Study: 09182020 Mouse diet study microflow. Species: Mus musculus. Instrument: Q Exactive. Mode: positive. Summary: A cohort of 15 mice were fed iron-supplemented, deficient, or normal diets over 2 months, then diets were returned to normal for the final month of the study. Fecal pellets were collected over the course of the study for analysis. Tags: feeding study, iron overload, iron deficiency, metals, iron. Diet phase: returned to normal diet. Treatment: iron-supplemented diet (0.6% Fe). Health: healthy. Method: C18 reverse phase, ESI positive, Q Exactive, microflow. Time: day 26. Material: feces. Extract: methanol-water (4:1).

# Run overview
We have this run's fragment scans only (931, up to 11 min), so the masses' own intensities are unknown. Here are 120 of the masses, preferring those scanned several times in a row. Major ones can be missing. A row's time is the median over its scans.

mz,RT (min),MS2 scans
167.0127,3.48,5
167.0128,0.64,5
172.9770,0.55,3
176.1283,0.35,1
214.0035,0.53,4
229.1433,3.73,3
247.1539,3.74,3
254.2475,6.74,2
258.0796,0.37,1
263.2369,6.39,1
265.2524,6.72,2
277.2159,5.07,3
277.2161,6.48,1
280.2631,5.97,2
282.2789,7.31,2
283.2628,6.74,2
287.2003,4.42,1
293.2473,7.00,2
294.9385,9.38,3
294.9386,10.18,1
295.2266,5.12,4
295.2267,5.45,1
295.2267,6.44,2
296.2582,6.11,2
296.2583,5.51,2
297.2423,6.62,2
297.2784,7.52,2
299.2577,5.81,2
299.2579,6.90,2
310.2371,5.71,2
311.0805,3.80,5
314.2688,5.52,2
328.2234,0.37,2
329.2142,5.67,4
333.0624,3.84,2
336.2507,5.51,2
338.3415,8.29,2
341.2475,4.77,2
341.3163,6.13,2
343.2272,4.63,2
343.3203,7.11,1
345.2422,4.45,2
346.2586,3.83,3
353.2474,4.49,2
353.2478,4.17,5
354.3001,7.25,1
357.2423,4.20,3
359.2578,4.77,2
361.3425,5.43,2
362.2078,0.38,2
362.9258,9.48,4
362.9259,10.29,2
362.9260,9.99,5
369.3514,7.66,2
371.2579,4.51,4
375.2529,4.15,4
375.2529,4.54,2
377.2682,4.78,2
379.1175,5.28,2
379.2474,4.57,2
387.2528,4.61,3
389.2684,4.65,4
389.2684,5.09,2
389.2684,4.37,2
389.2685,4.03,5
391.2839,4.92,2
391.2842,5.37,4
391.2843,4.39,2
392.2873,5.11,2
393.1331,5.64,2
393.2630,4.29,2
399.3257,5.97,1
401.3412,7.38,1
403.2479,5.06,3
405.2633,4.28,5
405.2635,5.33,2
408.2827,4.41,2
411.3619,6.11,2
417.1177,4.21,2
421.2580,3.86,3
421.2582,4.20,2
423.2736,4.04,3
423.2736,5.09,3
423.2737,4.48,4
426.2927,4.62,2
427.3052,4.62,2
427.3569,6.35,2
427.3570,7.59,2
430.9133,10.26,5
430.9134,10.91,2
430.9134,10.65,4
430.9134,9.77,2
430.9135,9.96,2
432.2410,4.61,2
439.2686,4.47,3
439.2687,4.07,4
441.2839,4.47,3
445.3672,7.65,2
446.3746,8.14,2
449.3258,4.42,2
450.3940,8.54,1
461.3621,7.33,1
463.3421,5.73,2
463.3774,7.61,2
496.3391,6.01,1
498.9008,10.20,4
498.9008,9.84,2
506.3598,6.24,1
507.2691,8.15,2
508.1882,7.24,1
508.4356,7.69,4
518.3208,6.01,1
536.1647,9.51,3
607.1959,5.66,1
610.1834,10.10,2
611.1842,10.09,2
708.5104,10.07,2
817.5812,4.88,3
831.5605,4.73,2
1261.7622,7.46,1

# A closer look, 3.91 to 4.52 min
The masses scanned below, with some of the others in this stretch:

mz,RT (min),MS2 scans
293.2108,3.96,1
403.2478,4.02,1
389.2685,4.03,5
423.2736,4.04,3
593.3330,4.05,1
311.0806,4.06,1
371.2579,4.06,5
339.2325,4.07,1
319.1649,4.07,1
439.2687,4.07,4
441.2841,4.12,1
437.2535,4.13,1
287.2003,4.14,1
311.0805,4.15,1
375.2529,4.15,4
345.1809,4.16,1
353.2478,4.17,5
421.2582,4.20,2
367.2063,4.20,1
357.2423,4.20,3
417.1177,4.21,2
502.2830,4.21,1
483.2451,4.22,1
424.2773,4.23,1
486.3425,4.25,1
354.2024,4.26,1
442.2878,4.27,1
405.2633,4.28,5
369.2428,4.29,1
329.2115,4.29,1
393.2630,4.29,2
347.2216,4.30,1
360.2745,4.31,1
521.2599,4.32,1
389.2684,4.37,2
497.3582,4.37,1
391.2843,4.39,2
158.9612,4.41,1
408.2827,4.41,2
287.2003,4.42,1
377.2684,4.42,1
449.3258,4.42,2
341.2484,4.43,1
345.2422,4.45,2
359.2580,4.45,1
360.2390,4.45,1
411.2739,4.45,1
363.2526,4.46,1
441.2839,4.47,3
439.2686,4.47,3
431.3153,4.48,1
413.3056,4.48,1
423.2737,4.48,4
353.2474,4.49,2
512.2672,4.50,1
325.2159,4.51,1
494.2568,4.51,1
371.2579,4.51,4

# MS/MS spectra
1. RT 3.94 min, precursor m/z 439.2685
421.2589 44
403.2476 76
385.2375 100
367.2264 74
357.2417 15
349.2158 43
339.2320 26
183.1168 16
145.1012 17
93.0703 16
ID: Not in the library, but it fragments like a known compound (CC(CCC(=O)O)C1CCC2C3C(=O)C(O)C4CC(O)CCC4(C)C3CCC12C) offset by +31.9898 = +O2. So [M+H]+ of C24H38O7. The formula is firmer than the structure.
Fragment ions: 93.0703 = C7H9+ | 145.1012 = C11H13+ | 183.1168 = C14H15+ | 339.2320 = C23H31O2+ | 367.2264 = C24H31O3+ | 385.2375 = C24H33O4+ | 403.2476 = C24H35O5+ | 421.2589 = C24H37O6+

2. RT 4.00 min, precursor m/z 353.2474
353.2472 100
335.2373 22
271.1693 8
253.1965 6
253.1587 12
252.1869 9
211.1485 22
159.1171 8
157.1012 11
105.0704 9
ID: The ion is C24H33O2+. Likely class: Steroids and steroid derivatives. May be an in-source fragment.
Fragment ions: 105.0704 = C8H9+ | 157.1012 = C12H13+ | 159.1171 = C12H15+ | 211.1485 = C16H19+ | 252.1869 = C19H24+• | 253.1587 = C18H21O+ | 253.1965 = C19H25+ | 271.1693 = C18H23O2+ | 335.2373 = C24H31O+ | 353.2472 = precursor

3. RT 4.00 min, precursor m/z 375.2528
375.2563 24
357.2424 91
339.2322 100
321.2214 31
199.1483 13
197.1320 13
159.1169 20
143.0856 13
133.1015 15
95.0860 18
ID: Tentative: Digitoxigenin (C23H34O4, [M+H]+), CC12CCC(O)CC1CCC1C2CCC2(C)C(C3=CC(=O)OC3)CCC12O, or a close isomer. Class: Lipids and lipid-like molecules > Steroids and steroid derivatives.
Fragment ions: 95.0860 = C7H11+ | 143.0856 = C11H11+ | 159.1169 = C12H15+ | 197.1320 = C15H17+ | 199.1483 = C15H19+ | 321.2214 = C23H29O+ | 339.2322 = C23H31O2+ | 357.2424 = C23H33O3+ | 375.2563 = precursor

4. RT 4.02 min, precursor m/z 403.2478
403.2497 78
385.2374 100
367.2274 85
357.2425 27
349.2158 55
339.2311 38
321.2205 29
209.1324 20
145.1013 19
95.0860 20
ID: Elutes with scan 1, and together they fit one molecule, C24H38O7, as [M+H]+ there and [M+H-2H2O]+ here. That would make the ion C24H35O5+.
Fragment ions: 95.0860 = C7H11+ | 145.1013 = C11H13+ | 209.1324 = C16H17+ | 357.2425 = C23H33O3+ | 367.2274 = C24H31O3+ | 385.2374 = C24H33O4+ | 403.2497 = precursor

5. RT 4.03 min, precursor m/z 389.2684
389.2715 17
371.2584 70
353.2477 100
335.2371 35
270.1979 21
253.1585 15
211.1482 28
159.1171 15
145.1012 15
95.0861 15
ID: The ion is C24H37O4+. Likely class: Steroids and steroid derivatives.
Fragment ions: 95.0861 = C7H11+ | 145.1012 = C11H13+ | 159.1171 = C12H15+ | 211.1482 = C16H19+ | 270.1979 = C19H26O+• | 335.2371 = C24H31O+ | 353.2477 = C24H33O2+ | 371.2584 = C24H35O3+ | 389.2715 = precursor

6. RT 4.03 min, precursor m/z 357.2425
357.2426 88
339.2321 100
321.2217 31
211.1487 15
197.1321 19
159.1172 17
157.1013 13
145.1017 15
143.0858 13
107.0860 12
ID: Comes out with scan 3, and the two masses fit one molecule, C23H34O4, as [M+H]+ there and [M+H-H2O]+ here. That would make the ion C23H33O3+.
Fragment ions: 107.0860 = C8H11+ | 143.0858 = C11H11+ | 145.1017 = C11H13+ | 157.1013 = C12H13+ | 159.1172 = C12H15+ | 197.1321 = C15H17+ | 211.1487 = C16H19+ | 321.2217 = C23H29O+ | 339.2321 = C23H31O2+ | 357.2426 = precursor

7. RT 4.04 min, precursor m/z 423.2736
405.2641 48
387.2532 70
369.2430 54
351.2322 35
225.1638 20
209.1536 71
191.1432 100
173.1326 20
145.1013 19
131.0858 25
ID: The ion is C24H39O6+.
Fragment ions: 131.0858 = C10H11+ | 145.1013 = C11H13+ | 173.1326 = C13H17+ | 191.1432 = C13H19O+ | 209.1536 = C13H21O2+ | 225.1638 = C17H21+ | 351.2322 = C24H31O2+ | 369.2430 = C24H33O3+ | 387.2532 = C24H35O4+ | 405.2641 = C24H37O5+

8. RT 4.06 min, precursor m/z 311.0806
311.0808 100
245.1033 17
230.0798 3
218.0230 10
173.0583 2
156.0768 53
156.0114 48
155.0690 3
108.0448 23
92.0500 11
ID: [M+H]+, C12H14N4O4S, COc1nc(NS(=O)(=O)c2ccc(N)cc2)cc(OC)n1, Sulfadimethoxine [level 2] Stereochemistry is not determined. Compound class: Benzenoids / Benzene and substituted derivatives.
Fragment ions: 92.0500 = C6H6N+ (piece *c1ccc(N)cc1) | 108.0448 = C6H6NO+ | 156.0114 = C6H6NO2S+ (piece *S(=O)(=O)c1ccc(N)cc1) | 156.0768 = C6H10N3O2+ (piece *Nc1cc(OC)nc(OC)n1) | 218.0230 = C6H8N3O4S+ (piece *S(=O)(=O)Nc1cc(OC)nc(OC)n1) | 245.1033 = C12H13N4O2+ | 311.0808 = precursor

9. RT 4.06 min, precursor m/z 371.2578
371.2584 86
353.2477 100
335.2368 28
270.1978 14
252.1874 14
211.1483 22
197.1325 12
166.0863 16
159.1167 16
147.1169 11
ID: The ion is C24H35O3+. Likely class: Steroids and steroid derivatives.
Fragment ions: 147.1169 = C11H15+ | 159.1167 = C12H15+ | 197.1325 = C15H17+ | 211.1483 = C16H19+ | 252.1874 = C19H24+• | 270.1978 = C19H26O+• | 335.2368 = C24H31O+ | 353.2477 = C24H33O2+ | 371.2584 = precursor

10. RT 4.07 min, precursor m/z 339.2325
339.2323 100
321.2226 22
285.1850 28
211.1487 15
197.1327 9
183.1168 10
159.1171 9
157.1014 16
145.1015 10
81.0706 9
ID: The ion is C23H31O2+. Likely class: Steroids and steroid derivatives.
Fragment ions: 81.0706 = C6H9+ | 145.1015 = C11H13+ | 157.1014 = C12H13+ | 159.1171 = C12H15+ | 183.1168 = C14H15+ | 197.1327 = C15H17+ | 211.1487 = C16H19+ | 285.1850 = C19H25O2+ | 321.2226 = C23H29O+ | 339.2323 = precursor

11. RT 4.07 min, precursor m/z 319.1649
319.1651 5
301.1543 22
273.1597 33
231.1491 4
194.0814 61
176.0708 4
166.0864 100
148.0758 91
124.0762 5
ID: Ion C17H23N2O4+, likely [M+H]+ of C17H22N2O4; structure open.
Fragment ions: 124.0762 = C7H10NO+ | 148.0758 = C9H10NO+ | 166.0864 = C9H12NO2+ | 176.0708 = C10H10NO2+ | 194.0814 = C10H12NO3+ | 231.1491 = C14H19N2O+ | 273.1597 = C16H21N2O2+ | 301.1543 = C17H21N2O3+ | 319.1651 = precursor

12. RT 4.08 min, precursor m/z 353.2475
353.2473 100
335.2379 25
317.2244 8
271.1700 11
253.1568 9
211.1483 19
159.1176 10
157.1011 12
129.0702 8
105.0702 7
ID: The ion is C24H33O2+. Likely class: Steroids and steroid derivatives. May be an in-source fragment.
Fragment ions: 105.0702 = C8H9+ | 129.0702 = C10H9+ | 157.1011 = C12H13+ | 159.1176 = C12H15+ | 211.1483 = C16H19+ | 271.1700 = C18H23O2+ | 335.2379 = C24H31O+ | 353.2473 = precursor

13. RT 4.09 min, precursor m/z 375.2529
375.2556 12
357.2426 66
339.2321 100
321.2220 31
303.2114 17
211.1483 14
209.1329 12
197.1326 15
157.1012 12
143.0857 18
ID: Tentative: Digitoxigenin (C23H34O4, [M+H]+), CC12CCC(O)CC1CCC1C2CCC2(C)C(C3=CC(=O)OC3)CCC12O, or a close isomer. Compound class: Lipids and lipid-like molecules > Steroids and steroid derivatives.
Fragment ions: 143.0857 = C11H11+ | 157.1012 = C12H13+ | 197.1326 = C15H17+ | 321.2220 = C23H29O+ | 339.2321 = C23H31O2+ | 357.2426 = C23H33O3+ | 375.2556 = precursor

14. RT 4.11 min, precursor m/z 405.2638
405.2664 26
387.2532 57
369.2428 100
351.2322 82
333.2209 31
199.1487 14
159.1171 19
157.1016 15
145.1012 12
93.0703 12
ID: The ion is C24H37O5+. Likely class: Steroids and steroid derivatives.
Fragment ions: 93.0703 = C7H9+ | 145.1012 = C11H13+ | 157.1016 = C12H13+ | 159.1171 = C12H15+ | 199.1487 = C15H19+ | 333.2209 = C24H29O+ | 351.2322 = C24H31O2+ | 369.2428 = C24H33O3+ | 387.2532 = C24H35O4+ | 405.2664 = precursor

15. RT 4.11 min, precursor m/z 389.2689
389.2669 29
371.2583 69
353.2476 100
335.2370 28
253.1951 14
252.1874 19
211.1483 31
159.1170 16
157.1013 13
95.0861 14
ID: The ion is C24H37O4+. Likely class: Steroids and steroid derivatives.
Fragment ions: 95.0861 = C7H11+ | 157.1013 = C12H13+ | 159.1170 = C12H15+ | 211.1483 = C16H19+ | 252.1874 = C19H24+• | 253.1951 = C19H25+ | 335.2370 = C24H31O+ | 353.2476 = C24H33O2+ | 371.2583 = C24H35O3+ | 389.2669 = precursor

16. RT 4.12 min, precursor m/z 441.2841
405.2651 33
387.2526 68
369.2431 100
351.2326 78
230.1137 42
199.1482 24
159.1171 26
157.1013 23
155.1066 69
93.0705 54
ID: Ion C24H41O7+, likely [M+H]+ of C24H40O7; structure open.
Fragment ions: 93.0705 = C7H9+ | 155.1066 = C9H15O2+ | 157.1013 = C12H13+ | 159.1171 = C12H15+ | 199.1482 = C15H19+ | 351.2326 = C24H31O2+ | 369.2431 = C24H33O3+ | 405.2651 = C24H37O5+

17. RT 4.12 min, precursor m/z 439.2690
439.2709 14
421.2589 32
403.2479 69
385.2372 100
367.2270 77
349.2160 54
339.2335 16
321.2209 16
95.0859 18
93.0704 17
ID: Ion C24H39O7+, likely [M+H]+ of C24H38O7; structure open. Likely class: Steroids and steroid derivatives.
Fragment ions: 93.0704 = C7H9+ | 95.0859 = C7H11+ | 321.2209 = C23H29O+ | 339.2335 = C23H31O2+ | 349.2160 = C24H29O2+ | 367.2270 = C24H31O3+ | 385.2372 = C24H33O4+ | 403.2479 = C24H35O5+ | 421.2589 = C24H37O6+ | 439.2709 = precursor

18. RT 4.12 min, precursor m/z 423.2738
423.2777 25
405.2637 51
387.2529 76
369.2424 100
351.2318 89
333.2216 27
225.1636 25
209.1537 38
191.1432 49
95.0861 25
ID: Elutes with scan 16, and the two masses fit one molecule, C24H40O7, as [M+H]+ there and [M+H-H2O]+ here. So this ion is probably C24H39O6+.
Fragment ions: 95.0861 = C7H11+ | 333.2216 = C24H29O+ | 351.2318 = C24H31O2+ | 369.2424 = C24H33O3+ | 387.2529 = C24H35O4+ | 405.2637 = C24H37O5+ | 423.2777 = precursor

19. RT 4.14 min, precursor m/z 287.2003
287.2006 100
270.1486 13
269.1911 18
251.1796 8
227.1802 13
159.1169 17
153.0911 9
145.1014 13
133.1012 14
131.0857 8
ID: The ion is C19H27O2+.
Fragment ions: 131.0857 = C10H11+ | 145.1014 = C11H13+ | 153.0911 = C9H13O2+ | 159.1169 = C12H15+ | 227.1802 = C17H23+ | 251.1796 = C19H23+ | 269.1911 = C19H25O+ | 287.2006 = precursor

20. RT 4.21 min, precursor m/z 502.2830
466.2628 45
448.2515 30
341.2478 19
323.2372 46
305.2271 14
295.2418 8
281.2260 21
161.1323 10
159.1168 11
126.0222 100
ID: Ion C25H44NO7S+, likely [M+H]+ of C25H43NO7S; structure open. Likely class: Steroids and steroid derivatives.
Possible structures for C25H43NO7S [M+H]+ (probability): CC(CC(=O)NCCS(=O)(=O)O)C1CCC2C3C(O)C(O)C4CC(O)CCC4(C)C3CCC12C (in silico) 12% | CC(CC(=O)NCCS(=O)(=O)O)C1CCC2C3C(O)CC4CC(O)CCC4(C)C3CC(O)C12C 6% | other 82%
Fragment ions: 126.0222 = C2H8NO3S+ | 159.1168 = C12H15+ | 161.1323 = C12H17+ | 295.2418 = C22H31+ | 305.2271 = C23H29+ | 323.2372 = C23H31O+ | 341.2478 = C23H33O2+ | 448.2515 = C25H38NO4S+ | 466.2628 = C25H40NO5S+

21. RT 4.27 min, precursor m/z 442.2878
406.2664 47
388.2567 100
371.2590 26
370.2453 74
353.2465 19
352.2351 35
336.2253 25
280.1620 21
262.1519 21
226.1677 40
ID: Precursor loses 3 H2O to 388.2567.

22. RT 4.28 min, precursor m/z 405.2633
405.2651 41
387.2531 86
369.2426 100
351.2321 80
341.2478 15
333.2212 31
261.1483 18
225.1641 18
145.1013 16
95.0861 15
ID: The ion is C24H37O5+. Likely class: Steroids and steroid derivatives.
Fragment ions: 95.0861 = C7H11+ | 145.1013 = C11H13+ | 225.1641 = C17H21+ | 261.1483 = C16H21O3+ | 333.2212 = C24H29O+ | 341.2478 = C23H33O2+ | 351.2321 = C24H31O2+ | 369.2426 = C24H33O3+ | 387.2531 = C24H35O4+ | 405.2651 = precursor

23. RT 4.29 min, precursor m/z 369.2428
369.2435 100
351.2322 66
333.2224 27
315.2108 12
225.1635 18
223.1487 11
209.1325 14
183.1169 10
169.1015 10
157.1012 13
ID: The ion is C24H33O3+. Likely class: Steroids and steroid derivatives.
Fragment ions: 157.1012 = C12H13+ | 169.1015 = C13H13+ | 183.1169 = C14H15+ | 209.1325 = C16H17+ | 223.1487 = C17H19+ | 225.1635 = C17H21+ | 315.2108 = C24H27+ | 333.2224 = C24H29O+ | 351.2322 = C24H31O2+ | 369.2435 = precursor

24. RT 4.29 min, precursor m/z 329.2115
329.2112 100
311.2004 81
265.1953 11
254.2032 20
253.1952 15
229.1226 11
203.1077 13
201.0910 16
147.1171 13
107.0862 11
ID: The ion is C21H29O3+. Likely class: Steroids and steroid derivatives.
Fragment ions: 107.0862 = C8H11+ | 147.1171 = C11H15+ | 201.0910 = C13H13O2+ | 203.1077 = C13H15O2+ | 229.1226 = C15H17O2+ | 253.1952 = C19H25+ | 254.2032 = C19H26+• | 265.1953 = C20H25+ | 311.2004 = C21H27O2+ | 329.2112 = precursor

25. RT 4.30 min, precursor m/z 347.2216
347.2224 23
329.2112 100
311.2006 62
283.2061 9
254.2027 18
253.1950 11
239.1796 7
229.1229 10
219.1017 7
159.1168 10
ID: The ion is C21H31O4+.
Possible structures for C21H32O5 [M+H-H2O]+ (probability): 3a,11b,21-Trihydroxy-20-oxo-5b-pregnan-18-al, CC12CCC(O)CC1CCC1C2C(O)CC2(C=O)C(C(=O)CO)CCC12 7% | Tetrahydrocortisone, CC12CCC(O)CC1CCC1C2C(=O)CC2(C)C1CCC2(O)C(=O)CO 7% | other 86%
Fragment ions: 159.1168 = C12H15+ | 219.1017 = C13H15O3+ | 229.1229 = C15H17O2+ | 239.1796 = C18H23+ | 253.1950 = C19H25+ | 254.2027 = C19H26+• | 283.2061 = C20H27O+ | 311.2006 = C21H27O2+ | 329.2112 = C21H29O3+ | 347.2224 = precursor

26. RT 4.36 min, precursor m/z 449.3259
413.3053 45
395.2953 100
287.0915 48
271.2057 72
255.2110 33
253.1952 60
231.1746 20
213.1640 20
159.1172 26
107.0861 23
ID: The ion is C27H45O5+. Likely class: Steroids and steroid derivatives.
Possible structures (probability): CC(CCC(O)C(C)C1C(O)CC2C3C(O)CC4CC(O)CCC4(C)C3CCC21C)C(=O)O as [M+H-H2O]+ 17% | CC(CCC(O)C(C)C1CCC2C3C(O)CC4CC(O)CCC4(C)C3CC(O)C12C)C(=O)O as [M+H-H2O]+ 9% | CC1CCC(C(C)C2CCC3C4C(O)CC5CC(O)CCC5(C)C4CC(O)C23C)OC1=O as [M+H]+ 3% | CC(CCC(O)C(C)C(=O)O)C1C(O)CC2C3C(O)CC4CC(O)CCC4(C)C3CCC21C as [M+H-H2O]+ 3% | other 68%
Fragment ions: 107.0861 = C8H11+ | 159.1172 = C12H15+ | 213.1640 = C16H21+ | 231.1746 = C16H23O+ | 255.2110 = C19H27+ | 271.2057 = C19H27O+ | 395.2953 = C27H39O2+ | 413.3053 = C27H41O3+

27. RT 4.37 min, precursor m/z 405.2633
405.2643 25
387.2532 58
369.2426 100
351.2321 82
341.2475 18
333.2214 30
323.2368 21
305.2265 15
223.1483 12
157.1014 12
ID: The ion is C24H37O5+. Likely class: Steroids and steroid derivatives.
Fragment ions: 157.1014 = C12H13+ | 305.2265 = C23H29+ | 323.2368 = C23H31O+ | 333.2214 = C24H29O+ | 341.2475 = C23H33O2+ | 351.2321 = C24H31O2+ | 369.2426 = C24H33O3+ | 387.2532 = C24H35O4+ | 405.2643 = precursor

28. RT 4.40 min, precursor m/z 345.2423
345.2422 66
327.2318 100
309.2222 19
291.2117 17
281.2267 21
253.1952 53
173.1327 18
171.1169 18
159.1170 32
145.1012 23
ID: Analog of pregnenolone (CC(=O)C1CCC2C3CC=C4CC(O)CCC4(C)C3CCC12C); mass difference +27.9949, +CO. Ion C22H33O3+, neutral C22H32O3. The formula is firmer than the structure.
Fragment ions: 145.1012 = C11H13+ | 159.1170 = C12H15+ | 171.1169 = C13H15+ | 173.1327 = C13H17+ | 281.2267 = C21H29+ | 309.2222 = C22H29O+ | 327.2318 = C22H31O2+ | 345.2422 = precursor

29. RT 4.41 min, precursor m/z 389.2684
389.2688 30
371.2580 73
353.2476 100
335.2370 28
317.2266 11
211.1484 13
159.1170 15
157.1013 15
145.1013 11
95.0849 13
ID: The ion is C24H37O4+. Likely class: Steroids and steroid derivatives.
Fragment ions: 95.0849 = C7H11+ | 145.1013 = C11H13+ | 157.1013 = C12H13+ | 159.1170 = C12H15+ | 211.1484 = C16H19+ | 317.2266 = C24H29+ | 335.2370 = C24H31O+ | 353.2476 = C24H33O2+ | 371.2580 = C24H35O3+ | 389.2688 = precursor

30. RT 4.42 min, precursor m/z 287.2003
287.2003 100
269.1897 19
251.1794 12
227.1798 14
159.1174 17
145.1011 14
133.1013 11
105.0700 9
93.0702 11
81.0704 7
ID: The ion is C19H27O2+.
Fragment ions: 81.0704 = C6H9+ | 93.0702 = C7H9+ | 105.0700 = C8H9+ | 145.1011 = C11H13+ | 159.1174 = C12H15+ | 227.1798 = C17H23+ | 251.1794 = C19H23+ | 269.1897 = C19H25O+ | 287.2003 = precursor

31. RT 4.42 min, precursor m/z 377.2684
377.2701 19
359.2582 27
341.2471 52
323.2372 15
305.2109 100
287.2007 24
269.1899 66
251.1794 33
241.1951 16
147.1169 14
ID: The ion is C23H37O4+. Likely class: Steroids and steroid derivatives.
Fragment ions: 147.1169 = C11H15+ | 241.1951 = C18H25+ | 287.2007 = C19H27O2+ | 305.2109 = C19H29O3+ | 323.2372 = C23H31O+ | 359.2582 = C23H35O3+ | 377.2701 = precursor

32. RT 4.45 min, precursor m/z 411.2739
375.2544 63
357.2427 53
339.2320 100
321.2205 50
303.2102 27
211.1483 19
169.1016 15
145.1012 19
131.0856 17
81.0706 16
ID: Ion C23H39O6+, likely [M+H]+ of C23H38O6; structure open. Likely class: Steroids and steroid derivatives.
Fragment ions: 81.0706 = C6H9+ | 131.0856 = C10H11+ | 145.1012 = C11H13+ | 169.1016 = C13H13+ | 211.1483 = C16H19+ | 339.2320 = C23H31O2+ | 357.2427 = C23H33O3+ | 375.2544 = C23H35O4+

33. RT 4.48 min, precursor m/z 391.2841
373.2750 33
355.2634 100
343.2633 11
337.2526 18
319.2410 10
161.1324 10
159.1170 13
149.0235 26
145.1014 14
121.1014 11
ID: The ion is C24H39O4+. Likely class: Steroids and steroid derivatives.
Fragment ions: 145.1014 = C11H13+ | 149.0235 = C8H5O3+ | 159.1170 = C12H15+ | 161.1324 = C12H17+ | 337.2526 = C24H33O+ | 343.2633 = C23H35O2+ | 355.2634 = C24H35O2+ | 373.2750 = C24H37O3+

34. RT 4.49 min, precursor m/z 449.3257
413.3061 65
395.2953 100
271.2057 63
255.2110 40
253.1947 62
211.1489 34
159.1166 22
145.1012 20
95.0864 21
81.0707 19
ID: The ion is C27H45O5+. Likely class: Steroids and steroid derivatives.
Possible structures (probability): CC(CCCC(C)C1C(O)CC2C3C(O)CC4CC(O)CCC4(C)C3CC(O)C21C)C(=O)O as [M+H-H2O]+ 15% | 7beta,12alpha-Dihydroxy-3-oxo-5beta-cholestan-26-oic acid, CC(CCCC(C)C1CCC2C3C(O)CC4CC(=O)CCC4(C)C3CC(O)C12C)C(=O)O as [M+H]+ 7% | other 78%
Fragment ions: 81.0707 = C6H9+ | 95.0864 = C7H11+ | 145.1012 = C11H13+ | 159.1166 = C12H15+ | 211.1489 = C16H19+ | 255.2110 = C19H27+ | 271.2057 = C19H27O+ | 395.2953 = C27H39O2+ | 413.3061 = C27H41O3+

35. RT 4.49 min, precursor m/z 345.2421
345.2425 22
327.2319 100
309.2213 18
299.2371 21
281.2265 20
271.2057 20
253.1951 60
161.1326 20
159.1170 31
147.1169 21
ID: Level 3: related to the [M+H-H2O]+ ion of a known compound, CC1(C(=O)O)CCCC2(C)C1CCC13CC(CCC21)C1(CO)OC31, with +C2H4 (+28.0313 Da). That gives C22H33O3+. Treat the relationship as a lead only.
Fragment ions: 147.1169 = C11H15+ | 159.1170 = C12H15+ | 161.1326 = C12H17+ | 253.1951 = C19H25+ | 271.2057 = C19H27O+ | 281.2265 = C21H29+ | 299.2371 = C21H31O+ | 309.2213 = C22H29O+ | 327.2319 = C22H31O2+ | 345.2425 = precursor

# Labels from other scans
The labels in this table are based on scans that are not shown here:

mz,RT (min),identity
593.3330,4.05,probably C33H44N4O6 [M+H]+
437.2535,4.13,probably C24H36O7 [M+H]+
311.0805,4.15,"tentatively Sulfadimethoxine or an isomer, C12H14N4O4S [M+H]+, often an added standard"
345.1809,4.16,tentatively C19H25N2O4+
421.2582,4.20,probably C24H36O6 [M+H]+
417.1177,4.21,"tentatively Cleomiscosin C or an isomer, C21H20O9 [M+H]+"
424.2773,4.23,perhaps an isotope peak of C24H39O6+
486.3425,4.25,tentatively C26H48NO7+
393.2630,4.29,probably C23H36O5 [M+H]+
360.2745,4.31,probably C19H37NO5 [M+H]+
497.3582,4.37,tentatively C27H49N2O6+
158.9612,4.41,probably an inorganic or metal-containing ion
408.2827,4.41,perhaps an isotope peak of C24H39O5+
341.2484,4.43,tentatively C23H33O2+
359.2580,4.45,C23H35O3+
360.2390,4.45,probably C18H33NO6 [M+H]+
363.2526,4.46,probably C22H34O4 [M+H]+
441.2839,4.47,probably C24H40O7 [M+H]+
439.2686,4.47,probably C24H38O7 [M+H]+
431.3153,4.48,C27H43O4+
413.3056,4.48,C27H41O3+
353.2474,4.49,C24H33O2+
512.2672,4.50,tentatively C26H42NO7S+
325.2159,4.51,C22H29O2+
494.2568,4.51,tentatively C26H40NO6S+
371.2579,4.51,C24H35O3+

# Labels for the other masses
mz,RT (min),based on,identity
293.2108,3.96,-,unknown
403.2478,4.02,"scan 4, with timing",probably [M+H-2H2O]+ of the molecule that gives 439.2687 (C24H38O7)
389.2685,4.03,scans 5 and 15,C24H37O4+
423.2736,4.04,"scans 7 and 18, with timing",probably [M+H-H2O]+ of the molecule that gives 441.2841 (C24H40O7)
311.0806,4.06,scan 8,"putatively Sulfadimethoxine, C12H14N4O4S [M+H]+, often an added standard"
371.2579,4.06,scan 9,C24H35O3+
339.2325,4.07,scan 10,C23H31O2+
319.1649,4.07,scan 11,probably C17H22N2O4 [M+H]+
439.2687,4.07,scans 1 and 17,probably C24H38O7 [M+H]+
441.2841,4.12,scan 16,probably C24H40O7 [M+H]+
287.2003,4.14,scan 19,C19H27O2+
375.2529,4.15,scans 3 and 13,"tentatively Digitoxigenin or an isomer, C23H34O4 [M+H]+"
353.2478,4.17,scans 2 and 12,C24H33O2+
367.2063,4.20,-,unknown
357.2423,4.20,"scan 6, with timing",probably [M+H-H2O]+ of the molecule that gives 375.2529 (tentatively Digitoxigenin or an isomer)
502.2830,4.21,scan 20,probably C25H43NO7S [M+H]+
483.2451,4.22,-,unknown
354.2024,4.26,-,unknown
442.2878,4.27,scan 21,unknown
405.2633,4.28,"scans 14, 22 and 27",C24H37O5+
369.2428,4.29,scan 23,C24H33O3+
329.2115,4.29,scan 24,C21H29O3+
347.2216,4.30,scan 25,C21H31O4+
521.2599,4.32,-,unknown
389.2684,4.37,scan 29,C24H37O4+
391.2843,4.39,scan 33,C24H39O4+
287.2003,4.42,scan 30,C19H27O2+
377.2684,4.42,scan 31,C23H37O4+
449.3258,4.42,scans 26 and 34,C27H45O5+
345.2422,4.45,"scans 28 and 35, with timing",probably [M+H-H2O]+ of the molecule that gives 363.2526 (C22H34O4)
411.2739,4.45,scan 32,probably C23H38O6 [M+H]+
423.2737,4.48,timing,probably [M+H-H2O]+ of the molecule that gives 441.2839 (C24H40O7)

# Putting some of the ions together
- At 4.07 min, 2 masses probably come from one molecule, C24H38O7: 439.2687 [M+H]+ and 403.2478 [M+H-2H2O]+.
- At 4.12 min, 2 masses probably come from one molecule, C24H40O7: 441.2841 [M+H]+ and 423.2736 [M+H-H2O]+.
- At 4.15 min, 2 masses probably come from one molecule, tentatively Digitoxigenin or an isomer (C23H34O4): 375.2529 [M+H]+ and 357.2423 [M+H-H2O]+.
- At 4.46 min, 2 masses probably come from one molecule, C22H34O4: 363.2526 [M+H]+ and 345.2422 [M+H-H2O]+.
- At 4.47 min, 2 masses probably come from one molecule, C24H40O7: 441.2839 [M+H]+ and 423.2737 [M+H-H2O]+.